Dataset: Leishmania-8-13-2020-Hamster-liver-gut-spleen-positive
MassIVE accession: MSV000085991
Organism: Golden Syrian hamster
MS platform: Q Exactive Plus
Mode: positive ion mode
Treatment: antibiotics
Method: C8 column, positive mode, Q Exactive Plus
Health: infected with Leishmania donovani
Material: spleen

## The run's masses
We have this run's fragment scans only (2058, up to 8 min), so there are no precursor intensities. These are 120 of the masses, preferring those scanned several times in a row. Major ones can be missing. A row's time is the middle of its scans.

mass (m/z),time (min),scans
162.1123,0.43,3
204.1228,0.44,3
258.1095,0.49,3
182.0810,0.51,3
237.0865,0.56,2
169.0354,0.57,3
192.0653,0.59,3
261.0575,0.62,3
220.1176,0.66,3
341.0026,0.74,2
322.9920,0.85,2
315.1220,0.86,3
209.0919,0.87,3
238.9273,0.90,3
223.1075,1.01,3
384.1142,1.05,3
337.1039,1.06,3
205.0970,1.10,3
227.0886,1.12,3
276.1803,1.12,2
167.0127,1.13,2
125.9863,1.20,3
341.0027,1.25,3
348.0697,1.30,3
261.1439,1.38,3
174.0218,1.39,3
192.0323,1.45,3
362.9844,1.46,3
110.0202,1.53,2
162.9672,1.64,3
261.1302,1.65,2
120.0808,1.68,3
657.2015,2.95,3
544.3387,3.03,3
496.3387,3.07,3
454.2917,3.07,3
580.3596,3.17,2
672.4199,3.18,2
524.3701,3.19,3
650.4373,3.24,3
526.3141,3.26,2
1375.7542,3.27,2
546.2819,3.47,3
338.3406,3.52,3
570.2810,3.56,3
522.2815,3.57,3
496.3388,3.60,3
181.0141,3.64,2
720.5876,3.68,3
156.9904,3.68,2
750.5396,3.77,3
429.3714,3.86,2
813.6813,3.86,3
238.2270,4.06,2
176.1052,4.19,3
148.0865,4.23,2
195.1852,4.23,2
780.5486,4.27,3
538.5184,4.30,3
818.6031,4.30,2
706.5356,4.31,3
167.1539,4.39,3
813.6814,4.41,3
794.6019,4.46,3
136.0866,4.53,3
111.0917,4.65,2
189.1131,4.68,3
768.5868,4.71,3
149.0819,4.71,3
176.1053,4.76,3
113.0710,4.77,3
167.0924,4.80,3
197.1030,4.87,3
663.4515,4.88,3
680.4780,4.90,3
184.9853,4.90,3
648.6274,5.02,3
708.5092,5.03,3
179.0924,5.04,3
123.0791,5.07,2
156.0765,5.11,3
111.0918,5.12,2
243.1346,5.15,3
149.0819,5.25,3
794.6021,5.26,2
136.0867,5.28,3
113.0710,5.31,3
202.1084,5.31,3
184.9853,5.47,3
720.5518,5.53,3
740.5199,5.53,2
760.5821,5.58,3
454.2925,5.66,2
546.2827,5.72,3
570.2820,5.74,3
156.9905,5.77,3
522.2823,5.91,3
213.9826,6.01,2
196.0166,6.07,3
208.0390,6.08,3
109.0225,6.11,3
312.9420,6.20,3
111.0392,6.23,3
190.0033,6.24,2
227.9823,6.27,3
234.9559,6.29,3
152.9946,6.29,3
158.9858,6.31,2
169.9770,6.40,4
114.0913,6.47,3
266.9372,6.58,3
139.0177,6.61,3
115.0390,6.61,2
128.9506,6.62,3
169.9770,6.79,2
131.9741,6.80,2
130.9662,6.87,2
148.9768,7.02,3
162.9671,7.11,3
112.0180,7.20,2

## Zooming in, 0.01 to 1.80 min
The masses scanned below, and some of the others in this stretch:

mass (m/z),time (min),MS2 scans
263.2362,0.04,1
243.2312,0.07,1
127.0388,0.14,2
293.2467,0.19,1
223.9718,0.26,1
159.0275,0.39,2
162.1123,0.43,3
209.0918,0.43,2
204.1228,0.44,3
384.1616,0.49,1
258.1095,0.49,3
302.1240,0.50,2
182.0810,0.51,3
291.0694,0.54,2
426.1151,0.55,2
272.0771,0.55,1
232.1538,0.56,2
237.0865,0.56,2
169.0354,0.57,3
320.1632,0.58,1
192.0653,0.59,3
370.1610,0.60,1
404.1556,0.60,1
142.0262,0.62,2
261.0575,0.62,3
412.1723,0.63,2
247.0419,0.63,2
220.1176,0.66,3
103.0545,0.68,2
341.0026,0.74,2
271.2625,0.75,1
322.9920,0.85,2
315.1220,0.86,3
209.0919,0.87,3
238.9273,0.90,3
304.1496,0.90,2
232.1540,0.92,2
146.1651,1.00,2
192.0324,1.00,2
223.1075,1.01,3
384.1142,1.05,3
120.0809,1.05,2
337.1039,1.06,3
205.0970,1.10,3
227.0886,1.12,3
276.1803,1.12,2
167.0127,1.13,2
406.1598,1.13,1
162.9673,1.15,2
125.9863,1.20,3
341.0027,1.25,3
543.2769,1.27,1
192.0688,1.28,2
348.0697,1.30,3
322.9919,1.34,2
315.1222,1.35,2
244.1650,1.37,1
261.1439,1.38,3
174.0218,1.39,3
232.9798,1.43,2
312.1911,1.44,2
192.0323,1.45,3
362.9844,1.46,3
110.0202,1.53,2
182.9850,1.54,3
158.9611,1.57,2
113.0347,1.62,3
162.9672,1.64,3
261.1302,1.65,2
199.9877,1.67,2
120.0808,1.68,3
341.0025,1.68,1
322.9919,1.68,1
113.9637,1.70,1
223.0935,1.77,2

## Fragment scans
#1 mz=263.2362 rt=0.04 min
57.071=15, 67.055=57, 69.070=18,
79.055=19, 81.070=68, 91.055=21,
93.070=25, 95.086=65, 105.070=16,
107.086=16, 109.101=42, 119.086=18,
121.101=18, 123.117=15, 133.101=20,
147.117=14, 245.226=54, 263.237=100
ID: Composition C18H31O+; not identified further.
Peaks: 57.071 C4H9+; 67.055 C5H7+; 69.070 C5H9+; 79.055 C6H7+; 81.070 C6H9+; 91.055 C7H7+; 93.070 C7H9+; 95.086 C7H11+; 105.070 C8H9+; 107.086 C8H11+; 109.101 C8H13+; 119.086 C9H11+; 121.101 C9H13+; 123.117 C9H15+; 133.101 C10H13+; 147.117 C11H15+; 245.226 C18H29+; 263.237 C18H31O+ (precursor)

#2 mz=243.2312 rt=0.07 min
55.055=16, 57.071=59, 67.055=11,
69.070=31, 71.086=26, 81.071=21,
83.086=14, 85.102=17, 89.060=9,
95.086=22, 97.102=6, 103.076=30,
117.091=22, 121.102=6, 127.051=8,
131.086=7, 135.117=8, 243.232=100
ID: C15H31O2+; most likely C15H30O2 as [M+H]+. No structure assigned.
Possible structures for C15H30O2 [M+H]+ (probability): 12% Pentadecanoic acid, CCCCCCCCCCCCCCC(=O)O; 4% Methyl tetradecanoate, CCCCCCCCCCCCCC(=O)OC; 84% not listed
Peaks: 55.055 C4H7+; 57.071 C4H9+; 67.055 C5H7+; 69.070 C5H9+; 71.086 C5H11+; 81.071 C6H9+; 83.086 C6H11+; 85.102 C6H13+; 95.086 C7H11+; 97.102 C7H13+; 103.076 C5H11O2+; 117.091 C6H13O2+; 121.102 C9H13+; 243.232 C15H31O2+ (precursor)

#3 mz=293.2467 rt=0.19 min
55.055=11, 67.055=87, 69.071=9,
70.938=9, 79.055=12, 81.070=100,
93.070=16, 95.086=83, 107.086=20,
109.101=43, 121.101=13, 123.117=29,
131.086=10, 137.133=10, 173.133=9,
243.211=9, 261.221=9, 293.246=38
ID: A weak lead: FA 18:3 methyl ester, C19H32O2, [M+H]+.
Peaks: 55.055 C4H7+; 67.055 C5H7+; 69.071 C5H9+; 79.055 C6H7+; 81.070 C6H9+; 93.070 C7H9+; 95.086 C7H11+; 107.086 C8H11+; 109.101 C8H13+; 121.101 C9H13+; 123.117 C9H15+; 131.086 C10H11+; 137.133 C10H17+; 243.211 C18H27+; 261.221 C18H29O+; 293.246 C19H33O2+ (precursor)

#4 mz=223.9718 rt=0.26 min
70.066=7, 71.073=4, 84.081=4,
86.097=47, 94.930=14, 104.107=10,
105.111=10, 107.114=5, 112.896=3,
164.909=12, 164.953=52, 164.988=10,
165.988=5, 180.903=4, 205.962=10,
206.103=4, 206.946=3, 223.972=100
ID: Mass differences fit H2O to 205.962, C5H7NO3 to 94.930.

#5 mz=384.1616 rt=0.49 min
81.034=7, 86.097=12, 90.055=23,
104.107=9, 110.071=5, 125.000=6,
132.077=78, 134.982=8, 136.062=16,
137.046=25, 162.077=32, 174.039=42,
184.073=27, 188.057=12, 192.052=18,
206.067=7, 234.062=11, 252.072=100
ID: Low-mass fragments fit 110.071 C5H8N3+, 104.107 C5H14NO+, 90.055 C3H8NO2+, 86.097 C5H12N+, 81.034 C5H5O+.

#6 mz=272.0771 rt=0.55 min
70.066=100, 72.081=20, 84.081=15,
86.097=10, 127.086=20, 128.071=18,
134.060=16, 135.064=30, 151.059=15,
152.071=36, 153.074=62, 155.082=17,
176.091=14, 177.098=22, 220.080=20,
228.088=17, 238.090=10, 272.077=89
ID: Mass differences fit H2S to 238.090, CO2 to 228.088. Low-mass fragments fit 128.071 C6H10NO2+, 86.097 C5H12N+, 84.081 C5H10N+, 72.081 C4H10N+, 70.066 C4H8N+. Possible markers: 70.066 (proline immonium).

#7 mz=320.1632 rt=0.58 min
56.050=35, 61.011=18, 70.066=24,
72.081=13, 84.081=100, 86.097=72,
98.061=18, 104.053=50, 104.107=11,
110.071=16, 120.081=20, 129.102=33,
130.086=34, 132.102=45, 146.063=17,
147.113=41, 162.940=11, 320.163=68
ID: C13H26N3O4S+; most likely C13H25N3O4S as [M+H]+. No structure assigned.
Possible structures for C13H25N3O4S [M+H]+ (probability): 11% CSCCC(NC(C)=O)C(=O)NC(CCCCN)C(=O)O (in silico); 89% not listed
Peaks: 56.050 C3H6N+; 61.011 C2H5S+; 70.066 C4H8N+; 72.081 C4H10N+; 84.081 C5H10N+; 86.097 C5H12N+; 98.061 C5H8NO+; 104.053 C4H10NS+; 104.107 C5H14NO+; 110.071 C5H8N3+; 120.081 C8H10N+; 129.102 C6H13N2O+; 130.086 C6H12NO2+; 132.102 C6H14NO2+; 146.063 C6H12NOS+; 147.113 C6H15N2O2+; 320.163 C13H26N3O4S+ (precursor)

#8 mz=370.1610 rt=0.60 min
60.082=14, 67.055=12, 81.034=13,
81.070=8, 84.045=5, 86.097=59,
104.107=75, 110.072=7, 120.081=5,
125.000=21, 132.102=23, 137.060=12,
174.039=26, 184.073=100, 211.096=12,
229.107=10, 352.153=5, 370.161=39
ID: A weak lead: LPC 6:1;O, C14H28NO8P, [M+H]+.
Peaks: 60.082 C3H10N+; 67.055 C5H7+; 81.034 C5H5O+; 81.070 C6H9+; 84.045 C4H6NO+; 86.097 C5H12N+; 104.107 C5H14NO+; 120.081 C8H10N+; 125.000 C2H6O4P+; 132.102 C6H14NO2+; 137.060 C8H9O2+; 184.073 C5H15NO4P+; 211.096 C11H15O4+; 229.107 C11H17O5+; 352.153 C14H27NO7P+; 370.161 C14H29NO8P+ (precursor)

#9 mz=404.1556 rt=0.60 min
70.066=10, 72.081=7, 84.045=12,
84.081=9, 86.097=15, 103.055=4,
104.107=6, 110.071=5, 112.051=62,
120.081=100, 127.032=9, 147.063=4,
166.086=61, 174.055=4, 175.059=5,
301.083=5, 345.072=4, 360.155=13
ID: Low-mass fragments fit 120.081 C8H10N+, 112.051 C4H6N3O+, 110.071 C5H8N3+, 104.107 C5H14NO+, 86.097 C5H12N+, 84.081 C5H10N+, 84.045 C4H6NO+, 72.081 C4H10N+, 70.066 C4H8N+. Possible markers: 120.081 (phenylalanine immonium), 86.097 (leucine or isoleucine immonium). Ranked ion formulas (unconfirmed): C18H22N5O6+ 0.34.

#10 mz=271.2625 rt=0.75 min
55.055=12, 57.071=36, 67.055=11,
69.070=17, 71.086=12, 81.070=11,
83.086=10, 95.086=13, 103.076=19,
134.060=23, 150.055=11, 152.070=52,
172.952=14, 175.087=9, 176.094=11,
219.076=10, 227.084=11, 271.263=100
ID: Low-mass fragments fit 103.076 C5H11O2+, 83.086 C6H11+, 71.086 C5H11+, 69.070 C5H9+, 67.055 C5H7+, 57.071 C4H9+, 55.055 C4H7+.

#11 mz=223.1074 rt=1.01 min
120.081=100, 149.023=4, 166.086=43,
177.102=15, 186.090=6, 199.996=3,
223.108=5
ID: Formula C11H14N2O3, ion [M+H]+. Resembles Glycyl-L-phenylalanine (NCC(=O)NC(Cc1ccccc1)C(=O)O) but not peak for peak; possibly an isomer.
Peaks: 120.081 C8H10N+; 166.086 C9H12NO2+; 177.102 C10H13N2O+; 223.108 C11H15N2O3+ (precursor)

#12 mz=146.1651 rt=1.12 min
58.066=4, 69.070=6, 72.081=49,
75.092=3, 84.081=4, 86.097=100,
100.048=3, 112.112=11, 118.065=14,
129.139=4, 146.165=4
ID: C7H20N3+; most likely C7H19N3 as [M+H]+. No structure assigned.
Peaks: 69.070 C5H9+; 72.081 C4H10N+; 86.097 C5H12N+; 129.139 C7H17N2+; 146.165 C7H20N3+ (precursor)

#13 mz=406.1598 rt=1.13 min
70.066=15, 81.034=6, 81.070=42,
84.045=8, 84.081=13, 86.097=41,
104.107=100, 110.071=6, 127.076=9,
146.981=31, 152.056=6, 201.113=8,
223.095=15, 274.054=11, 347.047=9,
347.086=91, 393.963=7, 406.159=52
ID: A weak lead: LPC 7:1;O, C15H30NO8P, [M+Na]+.
Peaks: 70.066 C4H8N+; 81.034 C5H5O+; 81.070 C6H9+; 84.045 C4H6NO+; 84.081 C5H10N+; 86.097 C5H12N+; 104.107 C5H14NO+; 127.076 C7H11O2+; 146.981 C2H5NaO4P+; 152.056 C4H10NO5+; 201.113 C10H17O4+; 223.095 C10H16NaO4+; 406.159 C15H30NNaO8P+ (precursor)

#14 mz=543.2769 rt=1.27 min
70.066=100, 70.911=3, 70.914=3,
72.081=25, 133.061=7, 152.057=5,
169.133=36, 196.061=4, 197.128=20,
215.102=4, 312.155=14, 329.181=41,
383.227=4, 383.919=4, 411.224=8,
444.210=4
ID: C23H39N6O9+; most likely C23H38N6O9 as [M+H]+. No structure assigned.
Possible structures for C23H38N6O9 [M+H]+ (probability): 20% CC(C)C(N)C(=O)NC(CC(=O)O)C(=O)N1CCCC1C(=O)NC(C(=O)NC(CC(N)=O)C(=O)O)C(C)C (in silico); 80% not listed
Peaks: 70.066 C4H8N+; 72.081 C4H10N+; 133.061 C4H9N2O3+; 152.057 C5H6N5O+; 169.133 C9H17N2O+; 197.128 C10H17N2O2+; 411.224 C19H31N4O6+

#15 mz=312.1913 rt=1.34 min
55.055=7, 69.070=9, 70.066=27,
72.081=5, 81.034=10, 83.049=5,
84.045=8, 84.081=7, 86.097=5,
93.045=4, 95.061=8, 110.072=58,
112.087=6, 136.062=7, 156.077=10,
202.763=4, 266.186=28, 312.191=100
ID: C15H26N3O4+; most likely C15H25N3O4 as [M+H]+. No structure assigned. Class: Carboxylic acids and derivatives.
Possible structures for C15H25N3O4 [M+H]+ (probability): 10% O=C(CCCCCCCCO)NC(Cc1cnc[nH]1)C(=O)O (in silico); 7% CCCCCCCC(O)C(=O)NC(Cc1cnc[nH]1)C(=O)O (in silico); 4% CCCCCC1OC(O)CC1n1cnc(CC(N)C(=O)O)c1; 79% not listed
Peaks: 55.055 C4H7+; 69.070 C5H9+; 70.066 C4H8N+; 72.081 C4H10N+; 81.034 C5H5O+; 83.049 C5H7O+; 84.045 C4H6NO+; 84.081 C5H10N+; 86.097 C5H12N+; 93.045 C5H5N2+; 95.061 C5H7N2+; 110.072 C5H8N3+; 112.087 C5H10N3+; 136.062 C4H10NO4+; 156.077 C6H10N3O2+; 312.191 C15H26N3O4+ (precursor)

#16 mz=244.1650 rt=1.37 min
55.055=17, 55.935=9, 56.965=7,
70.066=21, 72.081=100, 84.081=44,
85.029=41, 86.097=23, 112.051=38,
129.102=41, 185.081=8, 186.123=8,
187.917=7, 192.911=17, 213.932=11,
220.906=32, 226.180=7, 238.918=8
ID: Ion formula probably C11H22N3O3+.
Peaks: 55.055 C4H7+; 70.066 C4H8N+; 72.081 C4H10N+; 84.081 C5H10N+; 85.029 C4H5O2+; 86.097 C5H12N+; 112.051 C4H6N3O+; 129.102 C6H13N2O+; 186.123 C8H16N3O2+

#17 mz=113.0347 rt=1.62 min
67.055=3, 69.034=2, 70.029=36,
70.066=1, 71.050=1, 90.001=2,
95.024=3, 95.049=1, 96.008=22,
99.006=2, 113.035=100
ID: Tentatively Uracil, O=c1cc[nH]c(=O)[nH]1 (C4H4N2O2, [M+H]+). Class: Diazines.
Possible structures for C4H4N2O2 [M+H]+ (probability): 66% Uracil, O=c1cc[nH]c(=O)[nH]1; 34% not listed
Peaks: 70.029 C3H4NO+; 95.024 C4H3N2O+; 96.008 C4H2NO2+; 113.035 C4H5N2O2+ (precursor)

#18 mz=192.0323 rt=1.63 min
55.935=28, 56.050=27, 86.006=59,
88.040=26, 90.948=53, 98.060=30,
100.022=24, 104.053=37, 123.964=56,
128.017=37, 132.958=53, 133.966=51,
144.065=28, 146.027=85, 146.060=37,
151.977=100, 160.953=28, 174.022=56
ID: Ion formula probably C6H10NO4S+.

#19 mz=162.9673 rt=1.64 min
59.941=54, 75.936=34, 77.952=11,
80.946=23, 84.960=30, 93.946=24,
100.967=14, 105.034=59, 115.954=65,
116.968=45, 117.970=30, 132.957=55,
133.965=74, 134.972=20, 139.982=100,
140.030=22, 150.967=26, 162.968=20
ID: Likely inorganic or metal-containing ion.

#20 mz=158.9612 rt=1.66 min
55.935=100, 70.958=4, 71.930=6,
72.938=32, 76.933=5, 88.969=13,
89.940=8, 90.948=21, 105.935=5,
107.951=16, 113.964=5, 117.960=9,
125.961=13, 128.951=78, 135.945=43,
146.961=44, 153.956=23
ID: Likely inorganic or metal-containing ion.

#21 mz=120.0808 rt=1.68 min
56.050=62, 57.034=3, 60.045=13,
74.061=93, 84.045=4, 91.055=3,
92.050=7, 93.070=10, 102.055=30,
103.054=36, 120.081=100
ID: Composition C8H10N+; not identified further. This scan alone may not settle the call.

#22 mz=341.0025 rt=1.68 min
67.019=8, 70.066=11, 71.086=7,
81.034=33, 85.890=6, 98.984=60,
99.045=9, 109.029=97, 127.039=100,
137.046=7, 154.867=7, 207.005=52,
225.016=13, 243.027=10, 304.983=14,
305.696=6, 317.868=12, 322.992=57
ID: [M+H]+, C6H14O12P2, P(=O)(O)(O)OCC1(O)OC(COP(=O)(O)O)C(O)C1O, Fosfructose [level 2] A positional isomer or stereoisomer could give the same spectrum.
Peaks: 67.019 C4H3O+; 81.034 C5H5O+; 98.984 H4O4P+; 99.045 C5H7O2+; 109.029 C6H5O2+; 127.039 C6H7O3+; 304.983 C6H11O10P2+

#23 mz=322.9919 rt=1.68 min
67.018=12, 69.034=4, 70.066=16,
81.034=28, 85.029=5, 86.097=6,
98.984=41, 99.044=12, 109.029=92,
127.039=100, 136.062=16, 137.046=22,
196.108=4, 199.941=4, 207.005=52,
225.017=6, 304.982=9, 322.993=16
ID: Elutes with scan 22, and the two masses fit one molecule, C6H14O12P2, as [M+H]+ there and [M+H-H2O]+ here. Going by this scan only: Low-mass fragments fit 109.029 C6H5O2+, 99.044 C5H7O2+, 86.097 C5H12N+, 81.034 C5H5O+, 70.066 C4H8N+, 67.018 C4H3O+. Possible markers: 70.066 (proline immonium).

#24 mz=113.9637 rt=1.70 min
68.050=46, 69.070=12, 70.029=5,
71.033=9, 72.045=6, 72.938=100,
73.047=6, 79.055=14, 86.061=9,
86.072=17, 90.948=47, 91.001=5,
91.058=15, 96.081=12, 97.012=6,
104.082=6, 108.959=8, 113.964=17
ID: Likely iron adduct ion: FeC2H4NO+.

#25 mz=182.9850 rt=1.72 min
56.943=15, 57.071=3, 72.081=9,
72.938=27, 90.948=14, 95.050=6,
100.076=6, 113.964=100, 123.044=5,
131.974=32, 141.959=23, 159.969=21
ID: Likely inorganic or metal-containing ion.

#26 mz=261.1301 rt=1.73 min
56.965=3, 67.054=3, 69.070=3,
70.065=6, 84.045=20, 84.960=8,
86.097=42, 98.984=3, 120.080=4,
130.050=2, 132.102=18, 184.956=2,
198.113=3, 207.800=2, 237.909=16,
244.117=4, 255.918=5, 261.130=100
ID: Likely inorganic or metal-containing ion. This scan alone may not settle the call.

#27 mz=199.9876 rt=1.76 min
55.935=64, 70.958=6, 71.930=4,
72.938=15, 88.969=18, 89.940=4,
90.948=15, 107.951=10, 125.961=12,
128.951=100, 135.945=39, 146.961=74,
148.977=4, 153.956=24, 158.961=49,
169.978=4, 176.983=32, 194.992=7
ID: Likely inorganic or metal-containing ion.

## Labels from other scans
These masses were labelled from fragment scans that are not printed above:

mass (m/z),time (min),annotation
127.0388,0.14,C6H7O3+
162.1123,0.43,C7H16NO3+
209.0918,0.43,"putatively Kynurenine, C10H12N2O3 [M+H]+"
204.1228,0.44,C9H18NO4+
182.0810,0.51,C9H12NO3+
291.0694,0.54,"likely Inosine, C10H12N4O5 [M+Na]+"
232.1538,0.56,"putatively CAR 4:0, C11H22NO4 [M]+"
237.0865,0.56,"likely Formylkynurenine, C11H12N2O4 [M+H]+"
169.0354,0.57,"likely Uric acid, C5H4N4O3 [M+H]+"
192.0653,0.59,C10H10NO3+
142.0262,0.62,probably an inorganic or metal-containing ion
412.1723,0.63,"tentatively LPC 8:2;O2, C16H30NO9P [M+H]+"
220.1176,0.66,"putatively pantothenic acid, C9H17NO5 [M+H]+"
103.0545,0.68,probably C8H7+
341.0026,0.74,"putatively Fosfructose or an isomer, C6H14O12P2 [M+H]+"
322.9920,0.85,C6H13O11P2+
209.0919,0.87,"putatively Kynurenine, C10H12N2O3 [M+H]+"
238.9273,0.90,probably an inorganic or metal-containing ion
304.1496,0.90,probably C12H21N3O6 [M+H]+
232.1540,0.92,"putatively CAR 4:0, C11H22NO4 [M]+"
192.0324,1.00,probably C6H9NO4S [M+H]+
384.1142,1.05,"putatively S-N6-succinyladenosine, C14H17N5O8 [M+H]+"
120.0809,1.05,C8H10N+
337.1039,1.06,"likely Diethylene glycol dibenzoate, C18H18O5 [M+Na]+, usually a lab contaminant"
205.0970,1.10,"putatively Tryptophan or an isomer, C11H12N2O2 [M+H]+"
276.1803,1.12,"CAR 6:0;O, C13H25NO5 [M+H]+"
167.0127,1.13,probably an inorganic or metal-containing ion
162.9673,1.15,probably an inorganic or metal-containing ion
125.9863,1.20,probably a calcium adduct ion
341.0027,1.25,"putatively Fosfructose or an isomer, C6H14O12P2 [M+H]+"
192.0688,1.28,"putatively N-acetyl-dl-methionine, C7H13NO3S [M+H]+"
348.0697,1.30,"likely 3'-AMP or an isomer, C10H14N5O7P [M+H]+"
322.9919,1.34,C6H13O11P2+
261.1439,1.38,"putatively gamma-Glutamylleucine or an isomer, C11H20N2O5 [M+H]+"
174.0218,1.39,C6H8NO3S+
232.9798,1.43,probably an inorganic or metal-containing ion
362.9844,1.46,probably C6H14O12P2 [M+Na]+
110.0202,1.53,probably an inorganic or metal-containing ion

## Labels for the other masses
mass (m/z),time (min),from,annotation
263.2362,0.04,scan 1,C18H31O+
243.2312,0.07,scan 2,probably C15H30O2 [M+H]+
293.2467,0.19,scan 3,"tentatively FA 18:3 methyl ester, C19H32O2 [M+H]+"
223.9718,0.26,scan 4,not assigned
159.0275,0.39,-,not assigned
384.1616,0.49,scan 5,not assigned
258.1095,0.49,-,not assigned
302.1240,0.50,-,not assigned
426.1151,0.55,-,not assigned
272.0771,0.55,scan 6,not assigned
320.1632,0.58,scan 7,probably C13H25N3O4S [M+H]+
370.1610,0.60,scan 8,"tentatively LPC 6:1;O, C14H28NO8P [M+H]+"
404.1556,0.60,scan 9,not assigned
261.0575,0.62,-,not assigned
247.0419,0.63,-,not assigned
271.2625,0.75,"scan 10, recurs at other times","not assigned (perhaps background, or a peak's tail)"
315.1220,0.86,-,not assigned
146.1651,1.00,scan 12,probably C7H19N3 [M+H]+
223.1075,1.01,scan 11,"tentatively Glycyl-L-phenylalanine or an isomer, C11H14N2O3 [M+H]+"
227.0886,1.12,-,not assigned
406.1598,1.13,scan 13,"tentatively LPC 7:1;O, C15H30NO8P [M+Na]+"
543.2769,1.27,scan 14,probably C23H38N6O9 [M+H]+
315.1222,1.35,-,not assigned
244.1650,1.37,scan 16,tentatively C11H22N3O3+
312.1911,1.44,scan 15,probably C15H25N3O4 [M+H]+
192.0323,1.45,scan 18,tentatively C6H10NO4S+
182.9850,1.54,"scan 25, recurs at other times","probably an inorganic or metal-containing ion (perhaps background, or a peak's tail)"
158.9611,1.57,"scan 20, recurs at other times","probably an inorganic or metal-containing ion (perhaps background, or a peak's tail)"
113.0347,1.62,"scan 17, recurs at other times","tentatively Uracil, C4H4N2O2 [M+H]+ (perhaps background, or a peak's tail)"
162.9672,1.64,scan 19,probably an inorganic or metal-containing ion
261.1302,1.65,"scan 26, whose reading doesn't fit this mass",not assigned
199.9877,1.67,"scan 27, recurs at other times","probably an inorganic or metal-containing ion (perhaps background, or a peak's tail)"
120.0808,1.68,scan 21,probably C8H10N+
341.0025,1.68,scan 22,"putatively Fosfructose or an isomer, C6H14O12P2 [M+H]+"
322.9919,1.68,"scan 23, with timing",probably [M+H-H2O]+ of the molecule that gives 341.0025 (putatively Fosfructose or an isomer)
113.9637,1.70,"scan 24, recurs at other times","probably an iron adduct ion (perhaps background, or a peak's tail)"
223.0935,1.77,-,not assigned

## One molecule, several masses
- At 1.68 min, 2 masses probably come from one molecule, putatively Fosfructose or an isomer (C6H14O12P2): 341.0025 [M+H]+ and 322.9919 [M+H-H2O]+.